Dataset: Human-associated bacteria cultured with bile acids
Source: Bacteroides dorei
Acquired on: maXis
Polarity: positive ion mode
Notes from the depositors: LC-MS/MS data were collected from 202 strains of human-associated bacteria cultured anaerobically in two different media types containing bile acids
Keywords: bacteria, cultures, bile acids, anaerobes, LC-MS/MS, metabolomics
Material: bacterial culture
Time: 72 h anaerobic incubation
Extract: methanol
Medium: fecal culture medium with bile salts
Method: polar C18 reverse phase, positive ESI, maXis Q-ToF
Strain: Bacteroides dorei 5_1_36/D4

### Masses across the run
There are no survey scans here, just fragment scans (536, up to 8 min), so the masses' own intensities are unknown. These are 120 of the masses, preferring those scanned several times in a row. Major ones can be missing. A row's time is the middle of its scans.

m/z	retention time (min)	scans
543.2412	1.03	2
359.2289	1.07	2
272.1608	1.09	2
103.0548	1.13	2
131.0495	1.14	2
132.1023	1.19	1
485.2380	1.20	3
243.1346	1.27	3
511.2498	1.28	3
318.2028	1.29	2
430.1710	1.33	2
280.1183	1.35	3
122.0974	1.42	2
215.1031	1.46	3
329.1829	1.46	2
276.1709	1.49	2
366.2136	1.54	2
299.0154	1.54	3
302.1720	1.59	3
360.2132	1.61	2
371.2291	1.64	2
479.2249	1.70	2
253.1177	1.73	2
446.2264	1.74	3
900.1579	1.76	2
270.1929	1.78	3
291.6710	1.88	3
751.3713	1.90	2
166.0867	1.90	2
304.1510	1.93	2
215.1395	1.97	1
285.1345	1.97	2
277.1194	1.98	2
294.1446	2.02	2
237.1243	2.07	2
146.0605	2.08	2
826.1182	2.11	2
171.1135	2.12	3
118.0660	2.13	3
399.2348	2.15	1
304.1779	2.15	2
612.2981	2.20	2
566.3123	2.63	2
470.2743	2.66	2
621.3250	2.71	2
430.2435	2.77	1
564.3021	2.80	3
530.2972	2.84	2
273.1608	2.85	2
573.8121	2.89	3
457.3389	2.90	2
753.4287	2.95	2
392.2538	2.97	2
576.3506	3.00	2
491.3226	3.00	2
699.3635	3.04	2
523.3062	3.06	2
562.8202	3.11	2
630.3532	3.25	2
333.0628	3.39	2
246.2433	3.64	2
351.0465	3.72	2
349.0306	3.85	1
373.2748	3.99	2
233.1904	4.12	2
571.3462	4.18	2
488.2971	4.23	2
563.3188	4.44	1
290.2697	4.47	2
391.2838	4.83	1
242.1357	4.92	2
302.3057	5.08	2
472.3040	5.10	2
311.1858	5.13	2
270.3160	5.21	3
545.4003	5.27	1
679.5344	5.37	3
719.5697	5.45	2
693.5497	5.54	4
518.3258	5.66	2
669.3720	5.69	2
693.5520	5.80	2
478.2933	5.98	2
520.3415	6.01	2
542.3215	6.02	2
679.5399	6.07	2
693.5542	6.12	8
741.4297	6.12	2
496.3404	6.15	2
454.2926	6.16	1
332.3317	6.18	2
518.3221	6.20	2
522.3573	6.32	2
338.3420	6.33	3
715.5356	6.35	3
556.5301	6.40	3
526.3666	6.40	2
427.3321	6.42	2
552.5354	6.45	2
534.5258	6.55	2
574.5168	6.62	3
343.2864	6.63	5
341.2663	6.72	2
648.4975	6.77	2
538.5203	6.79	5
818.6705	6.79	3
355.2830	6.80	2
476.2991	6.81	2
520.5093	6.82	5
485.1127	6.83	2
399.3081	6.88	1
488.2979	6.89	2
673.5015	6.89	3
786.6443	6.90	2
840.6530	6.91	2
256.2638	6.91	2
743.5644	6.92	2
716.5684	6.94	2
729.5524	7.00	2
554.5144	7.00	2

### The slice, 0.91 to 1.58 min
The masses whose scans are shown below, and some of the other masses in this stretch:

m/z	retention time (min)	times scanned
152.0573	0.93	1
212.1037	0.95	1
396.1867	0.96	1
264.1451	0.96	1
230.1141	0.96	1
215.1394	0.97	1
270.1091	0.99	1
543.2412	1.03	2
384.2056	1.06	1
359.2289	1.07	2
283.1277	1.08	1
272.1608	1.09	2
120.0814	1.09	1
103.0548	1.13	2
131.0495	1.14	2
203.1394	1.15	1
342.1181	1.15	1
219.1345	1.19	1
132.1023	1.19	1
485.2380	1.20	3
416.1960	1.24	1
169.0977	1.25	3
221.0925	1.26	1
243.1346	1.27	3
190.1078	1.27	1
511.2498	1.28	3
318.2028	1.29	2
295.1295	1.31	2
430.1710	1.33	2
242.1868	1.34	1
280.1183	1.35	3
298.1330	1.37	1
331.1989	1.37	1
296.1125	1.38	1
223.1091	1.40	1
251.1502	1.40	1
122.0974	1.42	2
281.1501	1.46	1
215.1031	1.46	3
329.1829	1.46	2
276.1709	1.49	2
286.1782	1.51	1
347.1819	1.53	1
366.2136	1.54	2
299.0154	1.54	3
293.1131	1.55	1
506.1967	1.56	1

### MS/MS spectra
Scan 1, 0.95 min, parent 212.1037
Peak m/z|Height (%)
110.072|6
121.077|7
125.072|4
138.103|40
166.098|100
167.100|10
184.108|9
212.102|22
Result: Ion formula C9H14N3O3+; adduct and structure open. Estimated probability 1.00. Likely class: Carboxylic acids and derivatives.
Annotated peaks:
- 212.102 = C9H14N3O3+ precursor
- 184.108 = C8H14N3O2+ (CO lost)
- 166.098 = C8H12N3O+ (CH2O2 lost)
- 138.103 = C7H12N3+ (C2H2O3 lost)
- 125.072 = C6H9N2O+ (C3H5NO2 lost)
- 121.077 = C7H9N2+ (C2H5NO3 lost)
- 110.072 = C5H8N3+ (C4H6O3 lost)

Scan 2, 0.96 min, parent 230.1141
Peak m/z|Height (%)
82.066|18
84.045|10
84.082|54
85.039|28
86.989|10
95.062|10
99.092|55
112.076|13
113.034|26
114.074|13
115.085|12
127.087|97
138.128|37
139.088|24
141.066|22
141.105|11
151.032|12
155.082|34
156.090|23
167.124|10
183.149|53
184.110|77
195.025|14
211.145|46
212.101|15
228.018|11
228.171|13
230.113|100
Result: Likely formula C9H15N3O4 ([M+H]+, ion C9H16N3O4+). Estimated probability 0.73.
Annotated peaks:
- 230.113 = C9H16N3O4+ precursor
- 184.110 = C8H14N3O2+ (CH2O2 lost)
- 155.082 = C7H11N2O2+ (C2H5NO2 lost)
- 141.066 = C6H9N2O2+ (C3H7NO2 lost)
- 139.088 = C7H11N2O+ (C2H5NO3 lost)
- 127.087 = C6H11N2O+ (C3H5NO3 lost)
- 112.076 = C6H10NO+ (C3H6N2O3 lost)
- 99.092 = C5H11N2+ (C4H5NO4 lost)
- 85.039 = C3H5N2O+ (C6H11NO3 lost)
- 84.082 = C5H10N+ (C4H6N2O4 lost)
- 84.045 = C4H6NO+ (C5H10N2O3 lost)
- 82.066 = C5H8N+ (C4H8N2O4 lost)
Possible structures for C9H15N3O4 [M+H]+ (probability):
- C=C(NC(=O)C(C)N)C(=O)NC(C)C(=O)O (in silico) (10%)
- not listed (90%)

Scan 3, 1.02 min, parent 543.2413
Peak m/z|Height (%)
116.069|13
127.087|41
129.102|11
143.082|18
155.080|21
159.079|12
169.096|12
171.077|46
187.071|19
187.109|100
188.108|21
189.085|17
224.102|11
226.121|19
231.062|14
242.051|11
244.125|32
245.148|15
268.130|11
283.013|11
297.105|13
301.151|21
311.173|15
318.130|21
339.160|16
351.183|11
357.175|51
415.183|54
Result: Likely formula C22H34N6O10 ([M+H]+, ion C22H35N6O10+). This scan alone may not settle the call. Estimated probability 0.88.
Annotated peaks:
- 415.183 = C17H27N4O8+ (C5H8N2O2 lost)
- 318.130 = C12H20N3O7+
- 311.173 = C14H23N4O4+
- 297.105 = C8H17N4O8+
- 268.130 = C12H18N3O4+
- 242.051 = C6H12NO9+
- 231.062 = C8H11N2O6+
- 188.108 = C12H14NO+
- 187.109 = C8H15N2O3+
- 187.071 = C5H9N5O3+•
- 171.077 = C7H11N2O3+
- 169.096 = C6H11N5O+•
- 159.079 = C9H9N3+•
- 155.080 = C5H9N5O+•
- 143.082 = C6H11N2O2+
- 127.087 = C6H11N2O+

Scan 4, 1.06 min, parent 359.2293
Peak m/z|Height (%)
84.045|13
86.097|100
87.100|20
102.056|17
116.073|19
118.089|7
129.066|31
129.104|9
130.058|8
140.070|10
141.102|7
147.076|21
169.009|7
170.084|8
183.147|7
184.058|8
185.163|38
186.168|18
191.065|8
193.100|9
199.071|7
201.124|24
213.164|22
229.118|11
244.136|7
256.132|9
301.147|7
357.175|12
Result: Best ion formula, uncertain: C16H31N4O5+. Estimated probability 0.57.
Annotated peaks:
- 201.124 = C9H17N2O3+ (C7H14N2O2 lost)
- 147.076 = C5H11N2O3+
- 129.104 = C6H13N2O+
- 129.066 = C5H9N2O2+
- 102.056 = C4H8NO2+
- 86.097 = C5H12N+
- 84.045 = C4H6NO+
Possible structures for C16H30N4O5 [M+H]+ (probability):
- Gln-Ile-Val, CCC(C)C(NC(=O)C(N)CCC(N)=O)C(=O)NC(C(=O)O)C(C)C (7%)
- Ile-Val-Gln, CCC(C)C(N)C(=O)NC(C(=O)NC(CCC(N)=O)C(=O)O)C(C)C (6%)
- Leu-Val-Gln, CC(C)CC(N)C(=O)NC(C(=O)NC(CCC(N)=O)C(=O)O)C(C)C (5%)
- Val-Ile-Gln, CCC(C)C(NC(=O)C(N)C(C)C)C(=O)NC(CCC(N)=O)C(=O)O (5%)
- not listed (77%)

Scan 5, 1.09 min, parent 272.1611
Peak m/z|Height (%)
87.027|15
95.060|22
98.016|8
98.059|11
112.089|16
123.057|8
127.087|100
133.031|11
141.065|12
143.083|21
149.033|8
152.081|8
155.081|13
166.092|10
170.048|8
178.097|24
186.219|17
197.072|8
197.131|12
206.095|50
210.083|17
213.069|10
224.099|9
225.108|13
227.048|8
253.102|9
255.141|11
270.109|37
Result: Best ion formula, uncertain: C12H22N3O4+.

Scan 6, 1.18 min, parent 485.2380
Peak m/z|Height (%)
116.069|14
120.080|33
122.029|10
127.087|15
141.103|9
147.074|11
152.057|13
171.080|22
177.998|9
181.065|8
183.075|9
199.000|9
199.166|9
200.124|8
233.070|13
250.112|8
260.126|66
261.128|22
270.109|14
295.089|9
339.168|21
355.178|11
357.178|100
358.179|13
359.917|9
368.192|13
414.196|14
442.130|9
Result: Best ion formula, uncertain: C20H33N6O8+. This scan alone may not settle the call. Estimated probability 0.54.
Annotated peaks:
- 357.178 = C15H25N4O6+ (C5H8N2O2 lost)
- 339.168 = C15H23N4O5+ (C5H10N2O3 lost)
- 295.089 = C8H15N4O8+ (C12H18N2 lost)
- 270.109 = C11H16N3O5+
- 260.126 = C10H18N3O5+
- 199.166 = C8H19N6+
- 181.065 = C13H9O+
- 171.080 = C10H9N3+•
- 141.103 = C7H13N2O+
- 127.087 = C6H11N2O+

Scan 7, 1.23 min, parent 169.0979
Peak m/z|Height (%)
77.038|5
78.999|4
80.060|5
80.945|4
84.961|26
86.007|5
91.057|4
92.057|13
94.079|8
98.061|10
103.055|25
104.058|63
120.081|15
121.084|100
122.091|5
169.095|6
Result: Best ion formula, uncertain: C8H13N2O2+. Some main peaks are unassigned, so the spectrum may be mixed.

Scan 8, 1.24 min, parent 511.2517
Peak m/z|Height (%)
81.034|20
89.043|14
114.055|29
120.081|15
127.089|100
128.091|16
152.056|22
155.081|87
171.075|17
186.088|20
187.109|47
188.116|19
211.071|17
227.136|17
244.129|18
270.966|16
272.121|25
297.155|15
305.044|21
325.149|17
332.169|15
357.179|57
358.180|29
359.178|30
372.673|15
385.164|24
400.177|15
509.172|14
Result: Best ion formula, uncertain: C22H35N6O8+. Estimated probability 0.54.
Annotated peaks:
- 400.177 = C20H24N4O5+•
- 385.164 = C17H25N2O8+ (C5H10N4 lost)
- 357.179 = C15H25N4O6+ (C7H10N2O2 lost)
- 332.169 = C13H24N4O6+•
- 297.155 = C12H25O8+
- 272.121 = C6H18N5O7+
- 244.129 = C8H16N6O3+•
- 227.136 = C6H19N4O5+
- 188.116 = C6H14N5O2+
- 187.109 = C8H15N2O3+
- 186.088 = C7H12N3O3+
- 155.081 = C5H9N5O+•
- 120.081 = C8H10N+
- 114.055 = C5H8NO2+
- 81.034 = C5H5O+
Possible structures for C22H34N6O8 [M+H]+ (probability):
- CC(NC(=O)C1CCCN1C(=O)CNC(=O)C1CC(O)CN1C(=O)C1CCCN1C(=O)CN)C(=O)O (15%)
- not listed (85%)

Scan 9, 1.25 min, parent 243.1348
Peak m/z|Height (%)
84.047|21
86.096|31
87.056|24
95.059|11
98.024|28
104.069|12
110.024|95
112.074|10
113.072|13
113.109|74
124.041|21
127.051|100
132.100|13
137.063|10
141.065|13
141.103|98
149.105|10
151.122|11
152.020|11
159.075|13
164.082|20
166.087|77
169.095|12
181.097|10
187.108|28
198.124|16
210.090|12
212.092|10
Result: Best ion formula, uncertain: C11H19N2O4+. Estimated probability 0.76.
Annotated peaks:
- 212.092 = C10H14NO4+ (CH5N lost)
- 210.090 = C11H14O4+•
- 187.108 = C8H15N2O3+ (C3H4O lost)
- 181.097 = C9H13N2O2+ (C2H6O2 lost)
- 166.087 = C9H12NO2+ (C2H7NO2 lost)
- 141.103 = C7H13N2O+ (C4H6O3 lost)
- 127.051 = C5H7N2O2+ (C6H12O2 lost)
- 110.024 = C5H4NO2+ (C6H15NO2 lost)
- 98.024 = C4H4NO2+ (C7H15NO2 lost)
- 87.056 = C3H7N2O+ (C8H12O3 lost)
- 86.096 = C5H12N+ (C6H7NO4 lost)

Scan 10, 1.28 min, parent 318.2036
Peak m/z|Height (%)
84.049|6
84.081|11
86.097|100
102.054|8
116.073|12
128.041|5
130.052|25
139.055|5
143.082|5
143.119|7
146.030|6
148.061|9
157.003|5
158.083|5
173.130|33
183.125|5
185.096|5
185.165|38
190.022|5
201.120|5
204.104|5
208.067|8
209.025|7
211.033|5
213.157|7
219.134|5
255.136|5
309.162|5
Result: Likely formula C14H27N3O5 ([M+H]+, ion C14H28N3O5+). This scan alone may not settle the call. Estimated probability 0.78.
Annotated peaks:
- 255.136 = C12H19N2O4+
- 185.165 = C10H21N2O+ (C4H7NO4 lost)
- 185.096 = C13H13O+
- 173.130 = C8H17N2O2+ (C6H11NO3 lost)
- 148.061 = C5H10NO4+ (C9H18N2O lost)
- 143.119 = C7H15N2O+ (C7H13NO4 lost)
- 143.082 = C6H11N2O2+ (C8H17NO3 lost)
- 139.055 = C11H7+
- 130.052 = C8H6N2+•
- 86.097 = C5H12N+
- 84.081 = C5H10N+
Possible structures for C14H27N3O5 [M+H]+ (probability):
- Val-Leu-Ser, CC(C)CC(NC(=O)C(N)C(C)C)C(=O)NC(CO)C(=O)O (12%)
- Val-Ile-Ser, CCC(C)C(NC(=O)C(N)C(C)C)C(=O)NC(CO)C(=O)O (7%)
- Leu-Val-Ser, CC(C)CC(N)C(=O)NC(C(=O)NC(CO)C(=O)O)C(C)C (7%)
- Ile-Ser-Val, CCC(C)C(N)C(=O)NC(CO)C(=O)NC(C(=O)O)C(C)C (5%)
- Ser-Ile-Val, CCC(C)C(NC(=O)C(N)CO)C(=O)NC(C(=O)O)C(C)C (4%)
- not listed (65%)

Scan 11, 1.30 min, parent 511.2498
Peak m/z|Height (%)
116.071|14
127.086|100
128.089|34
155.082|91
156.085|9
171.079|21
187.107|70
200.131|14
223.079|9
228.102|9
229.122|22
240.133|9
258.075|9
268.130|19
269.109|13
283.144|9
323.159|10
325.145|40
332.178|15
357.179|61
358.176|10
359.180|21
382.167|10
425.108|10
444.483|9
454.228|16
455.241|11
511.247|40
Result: Best ion formula, uncertain: C22H35N6O8+. This scan alone may not settle the call. Estimated probability 0.69.
Annotated peaks:
- 359.180 = C14H25N5O6+•
- 357.179 = C15H25N4O6+ (C7H10N2O2 lost)
- 268.130 = C12H18N3O4+
- 229.122 = C11H13N6+
- 200.131 = C13H16N2+•
- 155.082 = C7H11N2O2+
- 116.071 = C5H10NO2+
Possible structures for C22H34N6O8 [M+H]+ (probability):
- CC(NC(=O)C1CCCN1C(=O)CNC(=O)C1CC(O)CN1C(=O)C1CCCN1C(=O)CN)C(=O)O (10%)
- not listed (90%)

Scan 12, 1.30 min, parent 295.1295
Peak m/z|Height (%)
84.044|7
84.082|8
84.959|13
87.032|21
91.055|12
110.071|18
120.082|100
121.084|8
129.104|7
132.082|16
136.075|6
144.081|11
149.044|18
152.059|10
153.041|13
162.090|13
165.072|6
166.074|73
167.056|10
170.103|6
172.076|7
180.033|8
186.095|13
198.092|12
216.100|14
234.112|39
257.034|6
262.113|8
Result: Likely formula C14H18N2O5 ([M+H]+, ion C14H19N2O5+). This scan alone may not settle the call. Estimated probability 0.83.
Annotated peaks:
- 234.112 = C13H16NO3+ (CH3NO2 lost)
- 198.092 = C13H12NO+
- 172.076 = C11H10NO+ (C3H9NO4 lost)
- 166.074 = C8H10N2O2+•
- 165.072 = C13H9+
- 149.044 = C5H9O5+ (C9H10N2 lost)
- 144.081 = C10H10N+ (C4H9NO5 lost)
- 136.075 = C8H10NO+ (C6H9NO4 lost)
- 132.082 = C9H10N+ (C5H9NO5 lost)
- 120.082 = C8H10N+ (C6H9NO5 lost)
- 91.055 = C7H7+
- 84.082 = C5H10N+
Possible structures for C14H18N2O5 [M+H]+ (probability):
- Glutamylphenylalanine, NC(CCC(=O)NC(Cc1ccccc1)C(=O)O)C(=O)O (23%)
- not listed (77%)

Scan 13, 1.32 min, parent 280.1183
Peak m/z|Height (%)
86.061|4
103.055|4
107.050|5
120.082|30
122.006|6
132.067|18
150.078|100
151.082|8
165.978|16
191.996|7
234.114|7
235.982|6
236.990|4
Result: Ion formula C14H18NO5+; adduct and structure open. This scan alone may not settle the call. Some main peaks are unassigned, so the spectrum may be mixed.

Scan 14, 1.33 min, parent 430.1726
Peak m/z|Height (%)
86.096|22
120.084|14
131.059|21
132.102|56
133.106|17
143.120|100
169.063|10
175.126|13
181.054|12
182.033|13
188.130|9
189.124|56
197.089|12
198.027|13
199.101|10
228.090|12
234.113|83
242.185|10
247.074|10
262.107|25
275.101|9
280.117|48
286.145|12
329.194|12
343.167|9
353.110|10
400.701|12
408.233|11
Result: Ion formula C19H28NO10+; adduct and structure open. This scan alone may not settle the call.

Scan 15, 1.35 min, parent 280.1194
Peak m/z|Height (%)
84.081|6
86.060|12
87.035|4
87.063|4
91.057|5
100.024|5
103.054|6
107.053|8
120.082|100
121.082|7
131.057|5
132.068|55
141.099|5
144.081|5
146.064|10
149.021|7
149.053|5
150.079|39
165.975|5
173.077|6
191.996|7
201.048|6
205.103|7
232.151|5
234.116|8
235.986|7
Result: Likely formula C14H17NO5 ([M+H]+, ion C14H18NO5+). This scan alone may not settle the call. Estimated probability 0.78.
Annotated peaks:
- 144.081 = C10H10N+ (C4H8O5 lost)
- 120.082 = C8H10N+ (C6H8O5 lost)
- 103.054 = C8H7+ (C6H11NO5 lost)
- 86.060 = C4H8NO+ (C10H10O4 lost)
- 84.081 = C5H10N+ (C9H8O5 lost)

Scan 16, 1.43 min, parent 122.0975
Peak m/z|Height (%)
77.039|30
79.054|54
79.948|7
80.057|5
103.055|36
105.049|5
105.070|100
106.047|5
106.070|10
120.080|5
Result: Losses from the precursor: C2H7N to 77.039. Fragments with one fitting formula: 105.070 C8H9+, 79.054 C6H7+, 77.039 C6H5+. No confident formula. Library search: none.

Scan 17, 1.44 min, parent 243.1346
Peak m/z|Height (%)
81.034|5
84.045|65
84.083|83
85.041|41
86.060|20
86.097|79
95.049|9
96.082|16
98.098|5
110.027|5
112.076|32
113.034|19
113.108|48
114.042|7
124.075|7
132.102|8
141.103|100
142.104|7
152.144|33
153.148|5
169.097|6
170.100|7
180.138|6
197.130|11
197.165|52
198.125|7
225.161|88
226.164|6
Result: Likely formula C11H18N2O4 ([M+H]+, ion C11H19N2O4+). Estimated probability 0.88.
Annotated peaks:
- 197.130 = C10H17N2O2+ (CH2O2 lost)
- 169.097 = C8H13N2O2+ (C3H6O2 lost)
- 152.144 = C10H18N+ (CHNO4 lost)
- 141.103 = C7H13N2O+ (C4H6O3 lost)
- 132.102 = C6H14NO2+ (C5H5NO2 lost)
- 124.075 = C7H10NO+ (C4H9NO3 lost)
- 113.108 = C6H13N2+ (C5H6O4 lost)
- 113.034 = C4H5N2O2+ (C7H14O2 lost)
- 112.076 = C6H10NO+ (C5H9NO3 lost)
- 96.082 = C6H10N+ (C5H9NO4 lost)
- 95.049 = C6H7O+ (C5H12N2O3 lost)
- 86.097 = C5H12N+ (C6H7NO4 lost)
- 86.060 = C4H8NO+ (C7H11NO3 lost)
- 85.041 = C3H5N2O+ (C8H14O3 lost)
- 84.045 = C4H6NO+ (C7H13NO3 lost)
- 81.034 = C5H5O+ (C6H14N2O3 lost)

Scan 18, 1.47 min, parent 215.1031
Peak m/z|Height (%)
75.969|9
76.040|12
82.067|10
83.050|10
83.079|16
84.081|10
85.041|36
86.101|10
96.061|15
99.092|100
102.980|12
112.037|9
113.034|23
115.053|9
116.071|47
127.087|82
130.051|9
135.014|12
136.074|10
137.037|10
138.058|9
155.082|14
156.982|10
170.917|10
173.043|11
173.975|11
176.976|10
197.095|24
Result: Best ion formula, uncertain: C9H15N2O4+. Estimated probability 0.90.
Annotated peaks:
- 155.082 = C7H11N2O2+ (C2H4O2 lost)
- 130.051 = C5H8NO3+ (C4H7NO lost)
- 127.087 = C6H11N2O+ (C3H4O3 lost)
- 116.071 = C5H10NO2+ (C4H5NO2 lost)
- 113.034 = C4H5N2O2+ (C5H10O2 lost)
- 99.092 = C5H11N2+ (C4H4O4 lost)
- 85.041 = C3H5N2O+ (C6H10O3 lost)
- 84.081 = C5H10N+ (C4H5NO4 lost)
- 83.050 = C5H7O+ (C4H8N2O3 lost)
- 76.040 = C2H6NO2+ (C7H9NO2 lost)

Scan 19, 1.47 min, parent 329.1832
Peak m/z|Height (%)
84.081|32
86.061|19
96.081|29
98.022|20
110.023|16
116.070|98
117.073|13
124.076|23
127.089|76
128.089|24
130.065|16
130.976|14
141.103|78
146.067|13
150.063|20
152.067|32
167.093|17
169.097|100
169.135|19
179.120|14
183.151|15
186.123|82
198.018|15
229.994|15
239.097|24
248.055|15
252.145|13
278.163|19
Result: Ion formula C14H25N4O5+; adduct and structure open. This scan alone may not settle the call.

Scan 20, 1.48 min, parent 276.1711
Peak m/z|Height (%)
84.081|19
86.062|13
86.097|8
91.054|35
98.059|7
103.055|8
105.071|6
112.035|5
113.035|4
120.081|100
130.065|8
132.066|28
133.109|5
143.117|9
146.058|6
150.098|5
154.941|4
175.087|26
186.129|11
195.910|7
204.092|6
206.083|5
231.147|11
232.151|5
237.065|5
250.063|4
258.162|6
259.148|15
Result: Likely formula C15H21N3O2 ([M+H]+, ion C15H22N3O2+). Estimated probability 0.78.
Annotated peaks:
- 258.162 = C15H20N3O+ (H2O lost)
- 186.129 = C13H16N+ (C2H6N2O2 lost)
- 175.087 = C10H11N2O+ (C5H11NO lost)
- 130.065 = C9H8N+ (C6H14N2O2 lost)
- 120.081 = C8H10N+ (C7H12N2O2 lost)
- 113.035 = C4H5N2O2+ (C11H17N lost)
- 105.071 = C8H9+ (C7H13N3O2 lost)
- 103.055 = C8H7+ (C7H15N3O2 lost)
- 98.059 = C5H8NO+ (C10H14N2O lost)
- 91.054 = C7H7+ (C8H15N3O2 lost)
- 86.097 = C5H12N+ (C10H10N2O2 lost)
- 84.081 = C5H10N+ (C10H12N2O2 lost)
Possible structures (probability):
- 3-(4-aminobutyl)-6-benzylpiperazine-2,5-dione, NCCCCC1NC(=O)C(Cc2ccccc2)NC1=O as [M+H]+ (15%)
- Lysylphenylalanine, NCCCCC(N)C(=O)NC(Cc1ccccc1)C(=O)O as [M+H-H2O]+ (5%)
- not listed (80%)

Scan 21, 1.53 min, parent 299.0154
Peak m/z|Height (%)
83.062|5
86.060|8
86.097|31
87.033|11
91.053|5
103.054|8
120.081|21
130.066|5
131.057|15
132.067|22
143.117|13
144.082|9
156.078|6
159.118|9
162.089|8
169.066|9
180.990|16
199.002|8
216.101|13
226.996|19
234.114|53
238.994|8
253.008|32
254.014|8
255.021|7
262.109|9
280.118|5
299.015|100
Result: Fragments with one fitting formula: 86.097 C5H12N+, 86.060 C4H8NO+, 83.062 C4H7N2+. Possible markers: 86.097 (leucine or isoleucine immonium). No confident formula. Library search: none.

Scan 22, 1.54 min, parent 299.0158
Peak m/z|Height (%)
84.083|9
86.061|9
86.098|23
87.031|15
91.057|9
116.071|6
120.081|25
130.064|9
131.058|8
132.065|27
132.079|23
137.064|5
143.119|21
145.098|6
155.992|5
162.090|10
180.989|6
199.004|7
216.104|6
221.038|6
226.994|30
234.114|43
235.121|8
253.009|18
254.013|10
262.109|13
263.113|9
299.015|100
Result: Fragments with one fitting formula: 132.065 C5H10NO3+, 86.061 C4H8NO+. No confident formula. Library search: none.

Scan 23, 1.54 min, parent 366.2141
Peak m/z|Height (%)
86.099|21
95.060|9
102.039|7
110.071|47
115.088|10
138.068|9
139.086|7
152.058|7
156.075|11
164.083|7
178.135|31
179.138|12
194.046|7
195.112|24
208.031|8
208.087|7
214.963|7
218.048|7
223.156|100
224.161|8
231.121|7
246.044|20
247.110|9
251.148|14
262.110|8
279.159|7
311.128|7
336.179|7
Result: Best ion formula, uncertain: C17H28N5O4+. Estimated probability 0.80.
Annotated peaks:
- 262.110 = C14H16NO4+ (C3H12N4 lost)
- 247.110 = C13H15N2O3+ (C4H13N3O lost)
- 223.156 = C11H19N4O+ (C6H9NO3 lost)
- 195.112 = C8H13N5O+•
- 194.046 = C9H8NO4+ (C8H20N4 lost)
- 178.135 = C10H16N3+ (C7H12N2O4 lost)
- 164.083 = C8H10N3O+
- 152.058 = C5H6N5O+
- 115.088 = C5H11N2O+
- 110.071 = C5H8N3+
- 95.060 = C5H7N2+
Possible structures for C17H27N5O4 [M+H]+ (probability):
- CCC(C)C(NC(=O)C(N)Cc1cnc[nH]1)C(=O)N1CCCC1C(=O)O (21%)
- CCC(C)C(N)C(=O)NC(Cc1cnc[nH]1)C(=O)N1CCCC1C(=O)O (11%)
- CC(C)CC(N)C(=O)NC(Cc1cnc[nH]1)C(=O)N1CCCC1C(=O)O (8%)
- CC(C)CC(NC(=O)C(N)Cc1cnc[nH]1)C(=O)N1CCCC1C(=O)O (7%)
- CCC(C)C(NC(=O)C(Cc1cnc[nH]1)NC(=O)C1CCCN1)C(=O)O (5%)
- not listed (48%)

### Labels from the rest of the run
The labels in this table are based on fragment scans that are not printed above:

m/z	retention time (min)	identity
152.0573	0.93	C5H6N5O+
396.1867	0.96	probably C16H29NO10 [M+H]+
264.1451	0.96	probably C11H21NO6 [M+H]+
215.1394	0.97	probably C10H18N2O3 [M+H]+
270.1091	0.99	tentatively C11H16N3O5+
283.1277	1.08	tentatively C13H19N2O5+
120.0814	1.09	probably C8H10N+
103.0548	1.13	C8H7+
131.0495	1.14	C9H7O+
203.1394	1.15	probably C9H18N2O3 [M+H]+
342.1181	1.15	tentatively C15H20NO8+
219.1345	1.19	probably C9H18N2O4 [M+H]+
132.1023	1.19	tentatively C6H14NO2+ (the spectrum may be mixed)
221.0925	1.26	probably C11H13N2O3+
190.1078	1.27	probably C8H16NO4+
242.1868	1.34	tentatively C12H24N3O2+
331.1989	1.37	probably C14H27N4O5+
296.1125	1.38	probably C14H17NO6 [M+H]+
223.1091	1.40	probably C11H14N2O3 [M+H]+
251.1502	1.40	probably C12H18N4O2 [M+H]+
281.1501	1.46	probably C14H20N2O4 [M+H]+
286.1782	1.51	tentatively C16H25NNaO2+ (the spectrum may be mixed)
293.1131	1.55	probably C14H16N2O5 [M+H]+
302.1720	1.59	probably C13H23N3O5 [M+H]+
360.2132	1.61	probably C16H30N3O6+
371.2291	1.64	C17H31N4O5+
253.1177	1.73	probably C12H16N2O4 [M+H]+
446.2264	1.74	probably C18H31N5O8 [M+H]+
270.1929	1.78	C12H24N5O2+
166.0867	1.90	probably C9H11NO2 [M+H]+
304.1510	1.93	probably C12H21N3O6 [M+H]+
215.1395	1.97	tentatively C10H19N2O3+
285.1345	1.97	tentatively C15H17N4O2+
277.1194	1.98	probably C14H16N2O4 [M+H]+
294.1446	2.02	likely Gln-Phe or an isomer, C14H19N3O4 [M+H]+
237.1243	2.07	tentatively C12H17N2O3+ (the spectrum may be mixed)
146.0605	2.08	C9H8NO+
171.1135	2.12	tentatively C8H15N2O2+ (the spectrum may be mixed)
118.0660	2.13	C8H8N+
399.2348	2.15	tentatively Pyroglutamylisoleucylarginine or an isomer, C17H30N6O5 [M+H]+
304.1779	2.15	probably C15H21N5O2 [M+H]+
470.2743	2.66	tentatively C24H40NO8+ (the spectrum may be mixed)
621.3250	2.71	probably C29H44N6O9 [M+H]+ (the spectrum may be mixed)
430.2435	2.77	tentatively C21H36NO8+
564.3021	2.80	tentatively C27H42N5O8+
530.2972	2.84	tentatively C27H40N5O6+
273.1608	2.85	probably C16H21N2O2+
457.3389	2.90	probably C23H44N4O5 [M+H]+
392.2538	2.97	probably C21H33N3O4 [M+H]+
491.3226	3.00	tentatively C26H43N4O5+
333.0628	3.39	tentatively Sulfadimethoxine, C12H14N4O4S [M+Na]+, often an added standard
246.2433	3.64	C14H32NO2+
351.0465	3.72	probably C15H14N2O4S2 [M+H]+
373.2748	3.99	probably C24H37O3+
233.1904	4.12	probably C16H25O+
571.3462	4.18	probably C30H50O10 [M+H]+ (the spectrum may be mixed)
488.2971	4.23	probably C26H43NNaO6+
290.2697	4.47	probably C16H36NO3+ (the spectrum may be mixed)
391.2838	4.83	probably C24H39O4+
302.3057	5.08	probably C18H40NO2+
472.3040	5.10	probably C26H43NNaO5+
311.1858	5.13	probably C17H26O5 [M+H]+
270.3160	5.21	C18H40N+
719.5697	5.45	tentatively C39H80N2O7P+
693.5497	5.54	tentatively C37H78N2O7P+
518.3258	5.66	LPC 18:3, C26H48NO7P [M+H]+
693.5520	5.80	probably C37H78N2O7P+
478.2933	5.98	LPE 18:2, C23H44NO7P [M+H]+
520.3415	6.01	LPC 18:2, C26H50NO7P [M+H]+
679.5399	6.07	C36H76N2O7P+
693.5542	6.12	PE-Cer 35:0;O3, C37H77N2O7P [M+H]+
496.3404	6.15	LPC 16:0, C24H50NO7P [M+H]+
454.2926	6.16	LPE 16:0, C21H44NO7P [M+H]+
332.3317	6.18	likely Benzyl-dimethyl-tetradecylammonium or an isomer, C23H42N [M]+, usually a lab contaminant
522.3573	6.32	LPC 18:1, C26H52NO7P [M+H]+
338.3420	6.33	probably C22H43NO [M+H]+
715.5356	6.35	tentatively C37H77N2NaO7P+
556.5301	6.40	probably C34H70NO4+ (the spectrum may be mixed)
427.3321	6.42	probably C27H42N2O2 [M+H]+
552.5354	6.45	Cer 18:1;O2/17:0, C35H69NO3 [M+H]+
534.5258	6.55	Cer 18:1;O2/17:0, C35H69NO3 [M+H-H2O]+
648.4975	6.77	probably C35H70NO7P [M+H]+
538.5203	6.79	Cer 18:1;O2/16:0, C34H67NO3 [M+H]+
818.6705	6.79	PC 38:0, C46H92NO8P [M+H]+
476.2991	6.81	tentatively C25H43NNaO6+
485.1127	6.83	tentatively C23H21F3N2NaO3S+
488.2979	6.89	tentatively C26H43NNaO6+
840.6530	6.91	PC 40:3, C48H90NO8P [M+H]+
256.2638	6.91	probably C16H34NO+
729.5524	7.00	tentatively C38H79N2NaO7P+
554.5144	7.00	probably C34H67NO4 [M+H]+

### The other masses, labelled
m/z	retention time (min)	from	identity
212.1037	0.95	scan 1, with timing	probably [M+H-H2O]+ of the molecule that gives 230.1141 (C9H15N3O4)
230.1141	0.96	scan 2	probably C9H15N3O4 [M+H]+
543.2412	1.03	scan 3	probably C22H34N6O10 [M+H]+
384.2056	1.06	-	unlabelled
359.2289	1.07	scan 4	tentatively C16H31N4O5+
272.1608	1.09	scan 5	tentatively C12H22N3O4+
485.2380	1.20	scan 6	tentatively C20H33N6O8+
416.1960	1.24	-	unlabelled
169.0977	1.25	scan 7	tentatively C8H13N2O2+ (the spectrum may be mixed)
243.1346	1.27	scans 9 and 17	probably C11H18N2O4 [M+H]+
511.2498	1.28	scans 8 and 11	tentatively C22H35N6O8+
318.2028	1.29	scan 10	probably C14H27N3O5 [M+H]+
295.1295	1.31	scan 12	probably C14H18N2O5 [M+H]+
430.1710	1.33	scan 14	probably C19H28NO10+
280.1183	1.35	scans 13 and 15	probably C14H17NO5 [M+H]+
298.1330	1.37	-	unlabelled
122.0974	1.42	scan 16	unlabelled
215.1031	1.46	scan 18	tentatively C9H15N2O4+
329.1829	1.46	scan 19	probably C14H25N4O5+
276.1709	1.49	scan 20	probably C15H21N3O2 [M+H]+
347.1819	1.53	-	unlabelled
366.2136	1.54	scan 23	tentatively C17H28N5O4+
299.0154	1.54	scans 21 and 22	unlabelled
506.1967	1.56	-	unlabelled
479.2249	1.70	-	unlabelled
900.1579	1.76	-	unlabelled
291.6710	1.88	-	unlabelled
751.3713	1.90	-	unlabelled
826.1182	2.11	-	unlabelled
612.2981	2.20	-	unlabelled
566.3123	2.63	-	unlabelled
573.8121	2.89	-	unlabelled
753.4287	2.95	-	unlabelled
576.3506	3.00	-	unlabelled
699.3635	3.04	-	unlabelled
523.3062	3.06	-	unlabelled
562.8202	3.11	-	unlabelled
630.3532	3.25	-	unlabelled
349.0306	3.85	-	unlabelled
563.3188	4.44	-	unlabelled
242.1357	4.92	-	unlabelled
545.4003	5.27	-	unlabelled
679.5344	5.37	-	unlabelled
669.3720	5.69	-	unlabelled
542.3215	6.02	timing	probably [M+Na]+ of the molecule that gives 520.3415 (LPC 18:2)
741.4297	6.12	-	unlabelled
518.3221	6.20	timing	probably [M+Na]+ of the molecule that gives 496.3404 (LPC 16:0)
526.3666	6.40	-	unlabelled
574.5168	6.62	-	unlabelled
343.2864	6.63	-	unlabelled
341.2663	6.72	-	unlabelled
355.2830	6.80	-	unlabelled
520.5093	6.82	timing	probably [M+H-H2O]+ of the molecule that gives 538.5203 (Cer 18:1;O2/16:0)
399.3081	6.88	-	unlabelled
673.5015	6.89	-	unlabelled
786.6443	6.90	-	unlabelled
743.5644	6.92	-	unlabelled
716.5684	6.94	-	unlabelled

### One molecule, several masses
- At 0.96 min, 2 masses probably come from one molecule, C9H15N3O4: 230.1141 [M+H]+ and 212.1037 [M+H-H2O]+.
- At 6.01 min, 2 masses probably come from one molecule, LPC 18:2 (C26H50NO7P): 520.3415 [M+H]+ and 542.3215 [M+Na]+.
- At 6.15 min, 2 masses probably come from one molecule, LPC 16:0 (C24H50NO7P): 496.3404 [M+H]+ and 518.3221 [M+Na]+.
- At 6.79 min, 2 masses probably come from one molecule, Cer 18:1;O2/16:0 (C34H67NO3): 538.5203 [M+H]+ and 520.5093 [M+H-H2O]+.